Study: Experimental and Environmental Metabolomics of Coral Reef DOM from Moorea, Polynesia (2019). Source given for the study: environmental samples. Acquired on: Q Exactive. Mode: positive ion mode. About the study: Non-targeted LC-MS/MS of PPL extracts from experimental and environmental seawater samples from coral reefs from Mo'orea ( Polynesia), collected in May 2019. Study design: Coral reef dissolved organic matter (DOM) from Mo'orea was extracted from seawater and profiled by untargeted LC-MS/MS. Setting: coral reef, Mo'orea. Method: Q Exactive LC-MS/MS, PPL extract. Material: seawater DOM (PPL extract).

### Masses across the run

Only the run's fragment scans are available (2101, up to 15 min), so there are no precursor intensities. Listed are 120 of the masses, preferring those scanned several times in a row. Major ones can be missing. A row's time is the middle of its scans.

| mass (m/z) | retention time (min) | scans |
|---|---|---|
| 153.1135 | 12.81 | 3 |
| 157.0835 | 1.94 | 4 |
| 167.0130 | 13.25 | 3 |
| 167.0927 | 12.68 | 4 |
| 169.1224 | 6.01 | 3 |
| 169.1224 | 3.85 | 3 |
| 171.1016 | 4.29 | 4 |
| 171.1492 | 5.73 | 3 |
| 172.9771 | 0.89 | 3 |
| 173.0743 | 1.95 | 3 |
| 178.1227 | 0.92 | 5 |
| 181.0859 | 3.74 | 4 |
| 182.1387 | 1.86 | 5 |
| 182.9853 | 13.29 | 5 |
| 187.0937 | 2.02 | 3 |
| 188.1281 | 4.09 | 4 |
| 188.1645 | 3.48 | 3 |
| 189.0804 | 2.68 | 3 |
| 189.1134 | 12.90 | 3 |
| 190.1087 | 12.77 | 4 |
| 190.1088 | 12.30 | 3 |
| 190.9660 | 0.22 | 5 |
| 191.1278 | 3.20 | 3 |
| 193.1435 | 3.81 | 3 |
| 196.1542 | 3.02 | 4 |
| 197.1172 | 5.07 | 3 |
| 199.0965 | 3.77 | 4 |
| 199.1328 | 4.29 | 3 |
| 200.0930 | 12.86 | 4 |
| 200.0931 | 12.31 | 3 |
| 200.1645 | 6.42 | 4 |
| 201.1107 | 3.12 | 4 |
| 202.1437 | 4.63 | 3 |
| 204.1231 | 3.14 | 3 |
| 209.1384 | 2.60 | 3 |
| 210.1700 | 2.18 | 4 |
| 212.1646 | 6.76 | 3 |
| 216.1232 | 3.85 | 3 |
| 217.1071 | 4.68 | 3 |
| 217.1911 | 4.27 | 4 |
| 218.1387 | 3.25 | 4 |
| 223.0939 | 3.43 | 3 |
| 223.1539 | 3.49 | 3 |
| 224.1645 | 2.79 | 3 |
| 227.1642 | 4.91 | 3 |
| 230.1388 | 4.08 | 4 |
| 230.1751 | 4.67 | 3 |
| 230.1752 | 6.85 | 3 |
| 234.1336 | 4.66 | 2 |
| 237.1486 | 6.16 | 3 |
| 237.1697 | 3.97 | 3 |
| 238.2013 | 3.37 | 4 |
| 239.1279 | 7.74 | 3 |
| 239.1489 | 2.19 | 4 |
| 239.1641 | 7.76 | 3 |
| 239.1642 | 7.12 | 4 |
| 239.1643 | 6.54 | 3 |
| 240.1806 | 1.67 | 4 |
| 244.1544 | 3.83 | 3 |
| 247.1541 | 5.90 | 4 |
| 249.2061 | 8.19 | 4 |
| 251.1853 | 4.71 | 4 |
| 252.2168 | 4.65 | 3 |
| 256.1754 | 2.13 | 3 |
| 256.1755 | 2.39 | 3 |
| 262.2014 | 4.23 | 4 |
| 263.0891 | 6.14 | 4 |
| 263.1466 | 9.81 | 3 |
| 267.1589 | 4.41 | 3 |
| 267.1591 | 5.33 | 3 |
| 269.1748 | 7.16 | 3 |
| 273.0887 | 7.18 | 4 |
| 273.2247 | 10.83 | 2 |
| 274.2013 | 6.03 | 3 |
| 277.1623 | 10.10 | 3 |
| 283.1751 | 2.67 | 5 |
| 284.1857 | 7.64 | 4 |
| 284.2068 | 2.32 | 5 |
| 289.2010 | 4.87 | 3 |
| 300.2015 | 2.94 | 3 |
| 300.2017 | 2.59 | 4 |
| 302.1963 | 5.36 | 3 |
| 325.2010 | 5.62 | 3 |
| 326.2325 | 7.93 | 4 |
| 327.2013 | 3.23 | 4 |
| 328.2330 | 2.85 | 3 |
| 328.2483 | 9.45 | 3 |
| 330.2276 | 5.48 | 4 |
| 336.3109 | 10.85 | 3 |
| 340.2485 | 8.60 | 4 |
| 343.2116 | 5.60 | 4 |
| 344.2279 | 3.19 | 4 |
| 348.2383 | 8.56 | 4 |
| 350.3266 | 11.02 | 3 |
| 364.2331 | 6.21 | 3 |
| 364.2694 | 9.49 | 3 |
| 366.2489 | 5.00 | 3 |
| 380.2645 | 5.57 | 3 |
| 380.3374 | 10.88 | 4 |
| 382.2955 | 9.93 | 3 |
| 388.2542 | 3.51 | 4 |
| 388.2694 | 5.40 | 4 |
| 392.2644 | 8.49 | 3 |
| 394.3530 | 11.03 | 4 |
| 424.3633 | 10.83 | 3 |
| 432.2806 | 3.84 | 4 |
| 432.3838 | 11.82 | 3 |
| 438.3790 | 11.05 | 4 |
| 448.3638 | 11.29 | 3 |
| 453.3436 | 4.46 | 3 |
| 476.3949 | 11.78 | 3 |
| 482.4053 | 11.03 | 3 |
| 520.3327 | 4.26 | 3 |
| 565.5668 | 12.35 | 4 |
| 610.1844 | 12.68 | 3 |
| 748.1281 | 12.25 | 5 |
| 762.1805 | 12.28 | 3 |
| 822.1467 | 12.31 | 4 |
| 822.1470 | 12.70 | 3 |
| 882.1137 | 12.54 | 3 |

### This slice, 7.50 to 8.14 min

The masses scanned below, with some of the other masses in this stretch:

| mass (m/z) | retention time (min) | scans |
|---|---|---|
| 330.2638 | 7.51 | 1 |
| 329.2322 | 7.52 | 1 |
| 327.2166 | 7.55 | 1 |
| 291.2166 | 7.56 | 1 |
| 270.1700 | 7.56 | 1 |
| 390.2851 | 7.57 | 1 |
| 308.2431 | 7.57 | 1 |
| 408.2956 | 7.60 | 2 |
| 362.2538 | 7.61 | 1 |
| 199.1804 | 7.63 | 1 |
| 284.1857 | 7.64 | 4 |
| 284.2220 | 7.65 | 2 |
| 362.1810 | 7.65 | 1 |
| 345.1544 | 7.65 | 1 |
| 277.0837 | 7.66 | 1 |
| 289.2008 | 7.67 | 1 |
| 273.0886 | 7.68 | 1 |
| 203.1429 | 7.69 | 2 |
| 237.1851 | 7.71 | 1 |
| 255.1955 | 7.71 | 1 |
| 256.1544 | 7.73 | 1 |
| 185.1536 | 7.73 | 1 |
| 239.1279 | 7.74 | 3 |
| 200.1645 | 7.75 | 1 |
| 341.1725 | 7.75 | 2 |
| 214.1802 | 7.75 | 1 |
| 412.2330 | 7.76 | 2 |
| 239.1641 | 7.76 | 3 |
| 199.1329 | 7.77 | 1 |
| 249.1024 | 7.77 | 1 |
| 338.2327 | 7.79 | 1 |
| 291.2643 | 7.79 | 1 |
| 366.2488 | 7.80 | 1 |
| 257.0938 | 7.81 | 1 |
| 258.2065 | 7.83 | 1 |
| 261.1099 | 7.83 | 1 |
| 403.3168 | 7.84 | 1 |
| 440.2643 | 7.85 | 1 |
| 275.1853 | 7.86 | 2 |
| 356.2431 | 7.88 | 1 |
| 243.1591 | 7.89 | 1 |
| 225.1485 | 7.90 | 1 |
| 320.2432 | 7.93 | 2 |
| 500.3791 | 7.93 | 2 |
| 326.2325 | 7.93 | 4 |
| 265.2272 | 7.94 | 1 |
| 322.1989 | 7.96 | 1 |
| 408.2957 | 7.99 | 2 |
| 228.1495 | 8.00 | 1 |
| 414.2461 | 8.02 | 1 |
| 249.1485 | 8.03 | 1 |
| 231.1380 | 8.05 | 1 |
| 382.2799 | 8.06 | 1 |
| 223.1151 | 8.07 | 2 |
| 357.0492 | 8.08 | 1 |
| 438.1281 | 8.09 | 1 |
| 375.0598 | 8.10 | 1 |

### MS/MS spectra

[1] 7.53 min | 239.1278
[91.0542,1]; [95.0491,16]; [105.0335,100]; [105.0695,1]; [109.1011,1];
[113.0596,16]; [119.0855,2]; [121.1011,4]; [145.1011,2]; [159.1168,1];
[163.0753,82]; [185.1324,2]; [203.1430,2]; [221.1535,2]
C13H19O4+; most likely C13H18O4 as [M+H]+. No structure assigned. Confidence 0.99.
Annotated peaks: m/z 163.0753 C10H11O2+; m/z 113.0596 C6H9O2+; m/z 105.0335 C7H5O+; m/z 95.0491 C6H7O+

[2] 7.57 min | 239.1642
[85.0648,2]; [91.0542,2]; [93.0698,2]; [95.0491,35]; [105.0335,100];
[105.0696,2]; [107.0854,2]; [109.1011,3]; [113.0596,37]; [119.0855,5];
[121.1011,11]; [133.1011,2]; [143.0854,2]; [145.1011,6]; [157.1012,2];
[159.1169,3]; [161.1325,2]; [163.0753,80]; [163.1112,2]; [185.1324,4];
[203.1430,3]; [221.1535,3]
The ion is C14H23O3+. Confidence 0.96.
Annotated peaks: m/z 185.1324 C14H17+; m/z 145.1011 C11H13+; m/z 119.0855 C9H11+; m/z 113.0596 C6H9O2+; m/z 105.0335 C7H5O+; m/z 95.0491 C6H7O+

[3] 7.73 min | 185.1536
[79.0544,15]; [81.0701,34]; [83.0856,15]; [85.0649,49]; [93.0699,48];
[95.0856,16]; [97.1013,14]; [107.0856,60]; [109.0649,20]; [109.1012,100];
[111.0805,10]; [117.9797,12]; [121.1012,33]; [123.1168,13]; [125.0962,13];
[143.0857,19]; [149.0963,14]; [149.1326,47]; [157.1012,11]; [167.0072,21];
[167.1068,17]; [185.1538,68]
C11H21O2+; most likely C11H20O2 as [M+H]+. No structure assigned. Confidence 0.87.
Annotated peaks: m/z 185.1538 C11H21O2+ (precursor); m/z 149.1326 C11H17+; m/z 125.0962 C8H13O+; m/z 123.1168 C9H15+; m/z 111.0805 C7H11O+; m/z 109.1012 C8H13+; m/z 107.0856 C8H11+; m/z 97.1013 C7H13+; m/z 95.0856 C7H11+; m/z 93.0699 C7H9+; m/z 85.0649 C5H9O+; m/z 83.0856 C6H11+; m/z 81.0701 C6H9+; m/z 79.0544 C6H7+

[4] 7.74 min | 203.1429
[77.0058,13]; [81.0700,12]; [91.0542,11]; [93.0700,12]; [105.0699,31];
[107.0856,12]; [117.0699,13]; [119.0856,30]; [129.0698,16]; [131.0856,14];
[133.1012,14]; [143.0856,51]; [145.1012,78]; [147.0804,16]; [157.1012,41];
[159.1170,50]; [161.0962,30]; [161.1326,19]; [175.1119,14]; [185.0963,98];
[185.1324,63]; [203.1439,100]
The ion is C14H19O+. Confidence 1.00.
Annotated peaks: m/z 203.1439 C14H19O+ (precursor); m/z 185.1324 C14H17+; m/z 175.1119 C12H15O+; m/z 161.1326 C12H17+; m/z 161.0962 C11H13O+; m/z 159.1170 C12H15+; m/z 157.1012 C12H13+; m/z 147.0804 C10H11O+; m/z 145.1012 C11H13+; m/z 143.0856 C11H11+; m/z 133.1012 C10H13+; m/z 131.0856 C10H11+; m/z 129.0698 C10H9+; m/z 119.0856 C9H11+; m/z 117.0699 C9H9+; m/z 107.0856 C8H11+; m/z 105.0699 C8H9+; m/z 93.0700 C7H9+; m/z 91.0542 C7H7+; m/z 81.0700 C6H9+

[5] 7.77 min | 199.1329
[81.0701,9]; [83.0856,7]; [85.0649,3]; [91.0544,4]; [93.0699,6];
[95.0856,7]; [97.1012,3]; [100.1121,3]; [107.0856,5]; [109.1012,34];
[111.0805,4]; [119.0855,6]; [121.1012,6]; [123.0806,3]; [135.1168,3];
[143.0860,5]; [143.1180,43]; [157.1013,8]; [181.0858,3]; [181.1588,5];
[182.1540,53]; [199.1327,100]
C11H19O3+; most likely C11H18O3 as [M+H]+. No structure assigned.

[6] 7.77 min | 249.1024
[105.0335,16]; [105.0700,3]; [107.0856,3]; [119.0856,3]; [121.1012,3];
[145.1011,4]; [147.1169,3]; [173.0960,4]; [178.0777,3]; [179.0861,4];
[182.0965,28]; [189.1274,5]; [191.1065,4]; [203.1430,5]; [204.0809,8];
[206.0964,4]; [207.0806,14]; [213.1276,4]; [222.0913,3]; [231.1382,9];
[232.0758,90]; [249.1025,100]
Tentatively 2-cyano-3,3-diphenylprop-2-enamide, N#CC(C(N)=O)=C(c1ccccc1)c1ccccc1 or a related isomer (C16H12N2O, [M+H]+). Confidence 0.50.
Annotated peaks: m/z 249.1025 C16H13N2O+ (precursor); m/z 232.0758 C16H10NO+; m/z 207.0806 C15H11O+; m/z 206.0964 C15H12N+; m/z 204.0809 C15H10N+; m/z 182.0965 C13H12N+; m/z 179.0861 C14H11+; m/z 105.0335 C7H5O+
Ranked candidates for C16H12N2O [M+H]+: 2-cyano-3,3-diphenylprop-2-enamide, N#CC(C(N)=O)=C(c1ccccc1)c1ccccc1 (0.27); other (0.73)

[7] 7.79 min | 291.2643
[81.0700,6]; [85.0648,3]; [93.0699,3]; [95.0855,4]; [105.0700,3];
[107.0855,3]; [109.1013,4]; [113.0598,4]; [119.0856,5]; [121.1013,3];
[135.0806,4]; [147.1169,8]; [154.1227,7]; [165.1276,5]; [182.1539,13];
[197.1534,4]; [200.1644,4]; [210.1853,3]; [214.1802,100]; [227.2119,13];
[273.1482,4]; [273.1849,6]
Fragments with one fitting formula: 81.0700 C6H9+. Ranked ion formulas (unconfirmed): C15H35N2O3+, score 0.08.

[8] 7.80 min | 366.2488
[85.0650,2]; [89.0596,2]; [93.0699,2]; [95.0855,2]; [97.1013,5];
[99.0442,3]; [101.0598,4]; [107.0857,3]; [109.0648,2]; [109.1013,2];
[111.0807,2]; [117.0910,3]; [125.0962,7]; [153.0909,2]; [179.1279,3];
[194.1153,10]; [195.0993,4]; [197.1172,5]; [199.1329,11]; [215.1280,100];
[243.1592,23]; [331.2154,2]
Best ion formula, uncertain: C17H36NO7+. A better scan would help confirm this. Much of the strong signal is not assigned to this ion.

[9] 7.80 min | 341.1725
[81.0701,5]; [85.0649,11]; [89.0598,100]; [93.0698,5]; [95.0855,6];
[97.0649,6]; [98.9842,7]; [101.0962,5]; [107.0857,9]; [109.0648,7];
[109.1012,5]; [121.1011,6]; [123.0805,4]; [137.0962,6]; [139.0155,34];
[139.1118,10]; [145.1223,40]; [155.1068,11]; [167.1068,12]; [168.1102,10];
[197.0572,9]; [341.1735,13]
Best ion formula, uncertain: C14H30O7P+. Confidence 0.75.
Annotated peaks: m/z 341.1735 C14H30O7P+ (precursor); m/z 197.0572 C6H14O5P+; m/z 167.1068 C10H15O2+; m/z 155.1068 C9H15O2+; m/z 145.1223 C8H17O2+; m/z 139.1118 C9H15O+; m/z 139.0155 C3H8O4P+; m/z 137.0962 C9H13O+; m/z 109.1012 C8H13+; m/z 109.0648 C7H9O+; m/z 107.0857 C8H11+; m/z 101.0962 C6H13O+; m/z 98.9842 H4O4P+; m/z 97.0649 C6H9O+; m/z 95.0855 C7H11+; m/z 93.0698 C7H9+; m/z 89.0598 C4H9O2+; m/z 85.0649 C5H9O+; m/z 81.0701 C6H9+

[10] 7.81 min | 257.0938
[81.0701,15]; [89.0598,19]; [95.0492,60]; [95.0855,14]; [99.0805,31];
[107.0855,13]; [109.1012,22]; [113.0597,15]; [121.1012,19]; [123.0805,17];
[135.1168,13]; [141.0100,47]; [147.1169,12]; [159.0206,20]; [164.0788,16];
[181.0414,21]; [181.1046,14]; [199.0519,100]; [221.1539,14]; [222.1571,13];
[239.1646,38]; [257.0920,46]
Fragments with one fitting formula: 147.1169 C11H15+, 135.1168 C10H15+, 123.0805 C8H11O+, 113.0597 C6H9O2+, 109.1012 C8H13+, 107.0855 C8H11+, 99.0805 C6H11O+, 95.0855 C7H11+, 95.0492 C6H7O+, 89.0598 C4H9O2+, 81.0701 C6H9+. Often a marker: 89.0598 (polyethylene glycol unit); isomers are possible. Ranked ion formulas (unconfirmed): C12H18O4P+, score 0.33.

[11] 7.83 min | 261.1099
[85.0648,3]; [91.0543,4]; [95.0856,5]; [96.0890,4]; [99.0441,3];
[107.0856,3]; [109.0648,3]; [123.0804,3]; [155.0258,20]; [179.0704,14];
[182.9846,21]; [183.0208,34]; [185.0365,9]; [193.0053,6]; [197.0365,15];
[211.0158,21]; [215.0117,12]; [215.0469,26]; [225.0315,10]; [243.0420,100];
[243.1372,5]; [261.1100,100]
The ion is C13H18NaO4+. A better scan would help confirm this. Much of the strong signal is not assigned to this ion.

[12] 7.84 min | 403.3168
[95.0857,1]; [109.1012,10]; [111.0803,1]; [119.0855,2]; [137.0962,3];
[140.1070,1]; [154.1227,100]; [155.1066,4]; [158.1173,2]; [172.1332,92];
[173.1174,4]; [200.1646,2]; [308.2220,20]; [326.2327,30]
Best ion formula, uncertain: C21H43N2O5+. Another ion of the same compound would help confirm this. Confidence 0.58.
Annotated peaks: m/z 326.2327 C18H32NO4+; m/z 308.2220 C18H30NO3+; m/z 173.1174 C9H17O3+; m/z 172.1332 C9H18NO2+; m/z 154.1227 C9H16NO+; m/z 109.1012 C8H13+

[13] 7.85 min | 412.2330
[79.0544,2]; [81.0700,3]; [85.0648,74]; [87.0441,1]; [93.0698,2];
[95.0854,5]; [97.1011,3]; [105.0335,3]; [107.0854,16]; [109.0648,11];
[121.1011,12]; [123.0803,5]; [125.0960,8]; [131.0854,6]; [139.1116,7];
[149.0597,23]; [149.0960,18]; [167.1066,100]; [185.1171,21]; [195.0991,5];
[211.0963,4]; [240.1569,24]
C21H34NO7+; most likely C21H30O7 as [M+NH4]+. No structure assigned. Confidence 0.88.
Annotated peaks: m/z 211.0963 C11H15O4+; m/z 185.1171 C10H17O3+; m/z 167.1066 C10H15O2+; m/z 149.0960 C10H13O+; m/z 149.0597 C9H9O2+; m/z 139.1116 C9H15O+; m/z 131.0854 C10H11+; m/z 125.0960 C8H13O+; m/z 123.0803 C8H11O+; m/z 109.0648 C7H9O+; m/z 107.0854 C8H11+; m/z 95.0854 C7H11+; m/z 85.0648 C5H9O+

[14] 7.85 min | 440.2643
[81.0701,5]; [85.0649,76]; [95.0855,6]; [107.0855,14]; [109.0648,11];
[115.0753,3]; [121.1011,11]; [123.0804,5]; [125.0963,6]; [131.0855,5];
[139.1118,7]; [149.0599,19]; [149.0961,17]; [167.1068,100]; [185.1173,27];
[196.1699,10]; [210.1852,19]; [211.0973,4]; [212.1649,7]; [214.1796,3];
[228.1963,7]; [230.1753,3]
C23H38NO7+; most likely C23H34O7 as [M+NH4]+. No structure assigned. Confidence 0.84.
Annotated peaks: m/z 228.1963 C13H26NO2+; m/z 212.1649 C12H22NO2+; m/z 210.1852 C13H24NO+; m/z 196.1699 C12H22NO+; m/z 185.1173 C10H17O3+; m/z 167.1068 C10H15O2+; m/z 149.0961 C10H13O+; m/z 149.0599 C9H9O2+; m/z 139.1118 C9H15O+; m/z 131.0855 C10H11+; m/z 125.0963 C8H13O+; m/z 123.0804 C8H11O+; m/z 109.0648 C7H9O+; m/z 107.0855 C8H11+; m/z 95.0855 C7H11+; m/z 85.0649 C5H9O+; m/z 81.0701 C6H9+

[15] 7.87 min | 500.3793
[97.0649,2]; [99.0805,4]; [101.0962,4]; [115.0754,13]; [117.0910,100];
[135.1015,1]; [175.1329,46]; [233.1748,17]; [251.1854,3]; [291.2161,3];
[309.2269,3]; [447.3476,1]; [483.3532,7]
[M+NH4]+ of C24H50O9, probably PPG (8), CC(O)COC(C)COC(C)COC(C)COC(C)COC(C)COC(C)COC(C)CO. Confidence 0.77. Class: Organooxygen compounds.
Annotated peaks: m/z 483.3532 C24H51O9+; m/z 233.1748 C12H25O4+; m/z 175.1329 C9H19O3+; m/z 117.0910 C6H13O2+; m/z 115.0754 C6H11O2+; m/z 99.0805 C6H11O+
Ranked candidates for C24H50O9 [M+NH4]+: PPG (8), CC(O)COC(C)COC(C)COC(C)COC(C)COC(C)COC(C)COC(C)CO (0.77); OCCCOCCCOCCCOCCCOCCCOCCCOCCCOCCCO (0.05); CC(O)COC(C)COC(C)COC(C)COCC(C)OCC(C)OCC(C)OCC(C)O (0.04); other (0.14)

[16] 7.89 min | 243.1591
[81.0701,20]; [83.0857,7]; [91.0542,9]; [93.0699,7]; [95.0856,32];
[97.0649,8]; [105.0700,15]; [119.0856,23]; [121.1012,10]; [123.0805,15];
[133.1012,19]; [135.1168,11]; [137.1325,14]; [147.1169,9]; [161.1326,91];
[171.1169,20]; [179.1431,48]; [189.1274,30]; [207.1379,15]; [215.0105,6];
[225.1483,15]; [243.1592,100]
A weak lead: FA 13:2;O2, C13H22O4, [M+H]+. Confidence 0.51.
Annotated peaks: m/z 243.1592 C13H23O4+ (precursor); m/z 225.1483 C13H21O3+; m/z 207.1379 C13H19O2+; m/z 189.1274 C13H17O+; m/z 179.1431 C12H19O+; m/z 171.1169 C13H15+; m/z 161.1326 C12H17+; m/z 147.1169 C11H15+; m/z 137.1325 C10H17+; m/z 135.1168 C10H15+; m/z 133.1012 C10H13+; m/z 123.0805 C8H11O+; m/z 119.0856 C9H11+; m/z 105.0700 C8H9+; m/z 97.0649 C6H9O+; m/z 95.0856 C7H11+; m/z 93.0699 C7H9+; m/z 91.0542 C7H7+; m/z 83.0857 C6H11+; m/z 81.0701 C6H9+

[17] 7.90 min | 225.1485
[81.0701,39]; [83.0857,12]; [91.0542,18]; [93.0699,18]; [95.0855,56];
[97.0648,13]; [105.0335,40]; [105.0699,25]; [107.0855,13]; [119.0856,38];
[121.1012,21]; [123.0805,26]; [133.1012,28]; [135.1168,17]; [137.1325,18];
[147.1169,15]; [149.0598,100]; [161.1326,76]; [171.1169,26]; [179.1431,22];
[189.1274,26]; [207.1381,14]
The ion is C13H21O3+. Confidence 1.00.
Annotated peaks: m/z 207.1381 C13H19O2+; m/z 189.1274 C13H17O+; m/z 179.1431 C12H19O+; m/z 171.1169 C13H15+; m/z 161.1326 C12H17+; m/z 147.1169 C11H15+; m/z 137.1325 C10H17+; m/z 135.1168 C10H15+; m/z 133.1012 C10H13+; m/z 123.0805 C8H11O+; m/z 119.0856 C9H11+; m/z 107.0855 C8H11+; m/z 105.0699 C8H9+; m/z 105.0335 C7H5O+; m/z 97.0648 C6H9O+; m/z 95.0855 C7H11+; m/z 93.0699 C7H9+; m/z 91.0542 C7H7+; m/z 83.0857 C6H11+; m/z 81.0701 C6H9+

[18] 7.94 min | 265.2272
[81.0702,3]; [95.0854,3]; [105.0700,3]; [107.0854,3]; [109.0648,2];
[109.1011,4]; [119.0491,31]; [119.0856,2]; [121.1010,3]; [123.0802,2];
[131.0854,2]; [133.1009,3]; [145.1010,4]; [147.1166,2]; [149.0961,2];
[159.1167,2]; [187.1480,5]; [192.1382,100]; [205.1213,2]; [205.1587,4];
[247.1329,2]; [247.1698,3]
Best ion formula, uncertain: C16H29N2O+. This spectrum alone may not be enough to confirm it. Confidence 0.53.
Annotated peaks: m/z 192.1382 C12H18NO+; m/z 187.1480 C14H19+; m/z 145.1010 C11H13+; m/z 119.0491 C8H7O+

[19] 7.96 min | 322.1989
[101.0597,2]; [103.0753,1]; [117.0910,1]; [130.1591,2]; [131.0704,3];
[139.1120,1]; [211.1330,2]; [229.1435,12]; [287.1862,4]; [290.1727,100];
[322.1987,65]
Best ion formula, uncertain: C16H29NNaO4+. Confidence 0.55.
Annotated peaks: m/z 322.1987 C16H29NNaO4+ (precursor); m/z 290.1727 C15H25NNaO3+; m/z 229.1435 C12H21O4+

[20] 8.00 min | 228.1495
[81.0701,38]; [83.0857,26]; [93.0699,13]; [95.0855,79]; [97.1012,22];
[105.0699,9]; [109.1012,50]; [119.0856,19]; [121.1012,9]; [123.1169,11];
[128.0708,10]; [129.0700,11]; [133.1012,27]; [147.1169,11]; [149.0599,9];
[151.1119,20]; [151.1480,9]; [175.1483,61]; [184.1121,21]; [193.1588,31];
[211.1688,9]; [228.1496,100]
Best ion formula, uncertain: C14H18N3+. Confidence 0.76.
Annotated peaks: m/z 228.1496 C14H18N3+ (precursor); m/z 184.1121 C13H14N+; m/z 147.1169 C11H15+; m/z 133.1012 C10H13+; m/z 129.0700 C10H9+; m/z 123.1169 C9H15+; m/z 119.0856 C9H11+; m/z 109.1012 C8H13+; m/z 105.0699 C8H9+; m/z 97.1012 C7H13+; m/z 95.0855 C7H11+; m/z 93.0699 C7H9+; m/z 83.0857 C6H11+; m/z 81.0701 C6H9+

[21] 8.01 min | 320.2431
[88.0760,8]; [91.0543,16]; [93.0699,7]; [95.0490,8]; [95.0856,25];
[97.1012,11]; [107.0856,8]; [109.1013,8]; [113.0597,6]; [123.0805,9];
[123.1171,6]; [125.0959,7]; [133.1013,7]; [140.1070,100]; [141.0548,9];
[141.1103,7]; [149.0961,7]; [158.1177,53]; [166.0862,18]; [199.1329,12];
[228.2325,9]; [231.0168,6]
Best ion formula, uncertain: C16H34NO5+. Another ion of the same compound would help confirm this. Confidence 0.84.
Annotated peaks: m/z 228.2325 C14H30NO+; m/z 166.0862 C9H12NO2+; m/z 158.1177 C8H16NO2+; m/z 149.0961 C10H13O+; m/z 141.0548 C7H9O3+; m/z 140.1070 C8H14NO+; m/z 133.1013 C10H13+; m/z 125.0959 C8H13O+; m/z 123.1171 C9H15+; m/z 123.0805 C8H11O+; m/z 113.0597 C6H9O2+; m/z 109.1013 C8H13+; m/z 107.0856 C8H11+; m/z 97.1012 C7H13+; m/z 95.0856 C7H11+; m/z 95.0490 C6H7O+; m/z 93.0699 C7H9+; m/z 91.0543 C7H7+; m/z 88.0760 C4H10NO+

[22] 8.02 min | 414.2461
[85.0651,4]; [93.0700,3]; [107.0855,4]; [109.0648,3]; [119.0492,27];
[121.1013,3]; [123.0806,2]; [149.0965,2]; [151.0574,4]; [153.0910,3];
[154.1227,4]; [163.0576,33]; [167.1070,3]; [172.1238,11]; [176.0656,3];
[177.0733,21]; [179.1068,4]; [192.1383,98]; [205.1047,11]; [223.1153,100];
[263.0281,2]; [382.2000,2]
Ranked ion formulas (unconfirmed): C25H36NO2S+, score 0.85. Under C25H36NO2S+: assigned product ions: 223.1153 C13H19OS+, 205.1047 C13H17S+, 192.1383 C12H18NO+, 177.0733 C11H13S+, 163.0576 C10H11S+, 151.0574 C9H11S+, 119.0492 C8H7O+.

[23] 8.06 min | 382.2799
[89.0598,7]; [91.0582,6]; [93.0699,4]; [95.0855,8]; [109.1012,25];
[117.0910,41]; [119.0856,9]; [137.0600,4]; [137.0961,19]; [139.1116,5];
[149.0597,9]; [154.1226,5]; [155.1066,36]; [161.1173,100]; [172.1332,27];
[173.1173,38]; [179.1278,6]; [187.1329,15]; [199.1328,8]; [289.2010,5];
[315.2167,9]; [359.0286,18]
Best ion formula, uncertain: C18H40NO7+. Confidence 0.82.
Annotated peaks: m/z 315.2167 C17H31O5+; m/z 289.2010 C15H29O5+; m/z 199.1328 C11H19O3+; m/z 187.1329 C10H19O3+; m/z 179.1278 C8H19O4+; m/z 173.1173 C9H17O3+; m/z 172.1332 C9H18NO2+; m/z 161.1173 C8H17O3+; m/z 155.1066 C9H15O2+; m/z 154.1226 C9H16NO+; m/z 149.0597 C9H9O2+; m/z 139.1116 C9H15O+; m/z 137.0961 C9H13O+; m/z 119.0856 C9H11+; m/z 117.0910 C6H13O2+; m/z 109.1012 C8H13+; m/z 95.0855 C7H11+; m/z 93.0699 C7H9+; m/z 89.0598 C4H9O2+

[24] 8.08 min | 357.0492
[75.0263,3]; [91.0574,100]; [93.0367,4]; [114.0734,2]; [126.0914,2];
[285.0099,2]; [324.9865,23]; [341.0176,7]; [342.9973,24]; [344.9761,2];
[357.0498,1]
Ranked ion formulas (unconfirmed): C15H18ClN2O2S2+, score 0.75. Top candidate: [M+H]+ of C15H17ClN2O2S2. Under C15H18ClN2O2S2+: fragments: 341.0176 C14H14ClN2O2S2+, 91.0574 C4H11S+.

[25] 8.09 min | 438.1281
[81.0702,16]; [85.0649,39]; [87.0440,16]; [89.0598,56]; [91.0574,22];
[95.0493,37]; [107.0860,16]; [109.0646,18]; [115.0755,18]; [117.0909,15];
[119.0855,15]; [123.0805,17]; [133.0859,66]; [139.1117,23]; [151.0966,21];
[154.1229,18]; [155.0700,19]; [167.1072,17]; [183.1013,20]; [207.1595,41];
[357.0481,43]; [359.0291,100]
Fragments with one fitting formula: 167.1072 C10H15O2+, 155.0700 C8H11O3+, 154.1229 C9H16NO+, 151.0966 C6H15O4+, 139.1117 C9H15O+, 133.0859 C6H13O3+, 123.0805 C8H11O+, 119.0855 C9H11+, 117.0909 C6H13O2+, 115.0755 C6H11O2+, 109.0646 C7H9O+, 107.0860 C8H11+, 95.0493 C6H7O+, 89.0598 C4H9O2+, 87.0440 C4H7O2+, 85.0649 C5H9O+, 81.0702 C6H9+. Often a marker: 133.0859 (polyethylene glycol unit), 89.0598 (polyethylene glycol unit); isomers are possible.

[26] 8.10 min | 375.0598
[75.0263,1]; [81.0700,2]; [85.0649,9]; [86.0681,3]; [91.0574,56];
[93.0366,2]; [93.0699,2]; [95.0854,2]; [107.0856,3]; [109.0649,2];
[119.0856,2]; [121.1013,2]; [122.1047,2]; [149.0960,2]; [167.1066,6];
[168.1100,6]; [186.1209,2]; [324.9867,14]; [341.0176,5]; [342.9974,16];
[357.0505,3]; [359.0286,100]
Likely siloxane background ion. Confidence 0.95.

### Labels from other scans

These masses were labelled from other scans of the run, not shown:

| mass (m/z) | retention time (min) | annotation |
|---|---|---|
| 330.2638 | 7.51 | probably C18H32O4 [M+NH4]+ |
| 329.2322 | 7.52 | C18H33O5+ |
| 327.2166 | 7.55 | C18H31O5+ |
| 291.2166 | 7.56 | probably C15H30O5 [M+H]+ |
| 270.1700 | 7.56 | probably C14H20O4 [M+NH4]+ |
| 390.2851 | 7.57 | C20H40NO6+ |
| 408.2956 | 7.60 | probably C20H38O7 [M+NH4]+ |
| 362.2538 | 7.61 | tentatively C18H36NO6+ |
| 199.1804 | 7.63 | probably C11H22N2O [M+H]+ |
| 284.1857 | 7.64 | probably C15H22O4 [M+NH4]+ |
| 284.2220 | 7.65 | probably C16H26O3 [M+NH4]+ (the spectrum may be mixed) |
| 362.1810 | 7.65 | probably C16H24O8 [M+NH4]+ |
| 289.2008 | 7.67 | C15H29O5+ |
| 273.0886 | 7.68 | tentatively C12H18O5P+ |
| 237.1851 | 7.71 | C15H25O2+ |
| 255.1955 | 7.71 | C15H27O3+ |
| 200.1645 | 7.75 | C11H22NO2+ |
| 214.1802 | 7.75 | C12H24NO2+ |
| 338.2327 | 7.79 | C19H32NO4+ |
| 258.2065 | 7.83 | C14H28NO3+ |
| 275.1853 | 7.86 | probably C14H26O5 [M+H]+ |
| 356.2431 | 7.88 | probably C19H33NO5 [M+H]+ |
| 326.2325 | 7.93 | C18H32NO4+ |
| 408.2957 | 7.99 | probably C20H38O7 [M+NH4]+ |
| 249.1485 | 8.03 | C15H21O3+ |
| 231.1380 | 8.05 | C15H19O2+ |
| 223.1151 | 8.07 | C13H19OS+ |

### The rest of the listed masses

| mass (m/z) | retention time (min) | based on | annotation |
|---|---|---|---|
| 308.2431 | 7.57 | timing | probably [M+NH4]+ of the molecule that gives 291.2166 (C15H30O5) |
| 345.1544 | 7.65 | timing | probably [M+H]+ of the molecule that gives 362.1810 (C16H24O8) |
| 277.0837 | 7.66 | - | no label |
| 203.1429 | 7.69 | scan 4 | C14H19O+ |
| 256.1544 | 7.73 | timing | probably [M+NH4]+ of the molecule that gives 239.1279 (C13H18O4) |
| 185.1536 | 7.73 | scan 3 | probably C11H20O2 [M+H]+ |
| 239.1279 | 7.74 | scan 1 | probably C13H18O4 [M+H]+ |
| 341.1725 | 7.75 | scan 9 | tentatively C14H30O7P+ |
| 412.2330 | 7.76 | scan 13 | probably C21H30O7 [M+NH4]+ |
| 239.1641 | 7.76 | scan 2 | C14H23O3+ |
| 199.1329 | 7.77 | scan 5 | probably C11H18O3 [M+H]+ |
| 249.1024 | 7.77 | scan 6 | tentatively 2-cyano-3,3-diphenylprop-2-enamide or an isomer, C16H12N2O [M+H]+ |
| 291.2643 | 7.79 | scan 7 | no label |
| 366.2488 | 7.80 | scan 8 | tentatively C17H36NO7+ (the spectrum may be mixed) |
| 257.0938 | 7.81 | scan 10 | no label |
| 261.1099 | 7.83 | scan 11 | probably C13H18NaO4+ (the spectrum may be mixed) |
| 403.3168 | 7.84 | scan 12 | tentatively C21H43N2O5+ |
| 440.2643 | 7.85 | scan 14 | probably C23H34O7 [M+NH4]+ |
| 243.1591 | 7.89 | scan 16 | tentatively FA 13:2;O2, C13H22O4 [M+H]+ |
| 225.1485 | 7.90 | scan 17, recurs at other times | C13H21O3+ (perhaps background, or a peak's tail) |
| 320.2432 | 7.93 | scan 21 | tentatively C16H34NO5+ |
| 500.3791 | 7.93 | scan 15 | likely PPG (8), C24H50O9 [M+NH4]+, usually a lab contaminant |
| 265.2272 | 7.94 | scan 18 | tentatively C16H29N2O+ |
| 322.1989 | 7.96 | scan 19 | tentatively C16H29NNaO4+ |
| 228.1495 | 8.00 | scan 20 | tentatively C14H18N3+ |
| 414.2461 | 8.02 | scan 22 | no label |
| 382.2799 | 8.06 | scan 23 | tentatively C18H40NO7+ |
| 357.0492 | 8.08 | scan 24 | no label |
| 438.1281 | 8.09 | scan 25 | no label |
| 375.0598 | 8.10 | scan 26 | probably a siloxane background ion |

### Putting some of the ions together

- At 7.56 min, 2 masses probably come from one molecule, C15H30O5: 291.2166 [M+H]+ and 308.2431 [M+NH4]+.
- At 7.65 min, 2 masses probably come from one molecule, C16H24O8: 362.1810 [M+NH4]+ and 345.1544 [M+H]+.
- At 7.74 min, 2 masses probably come from one molecule, C13H18O4: 239.1279 [M+H]+ and 256.1544 [M+NH4]+.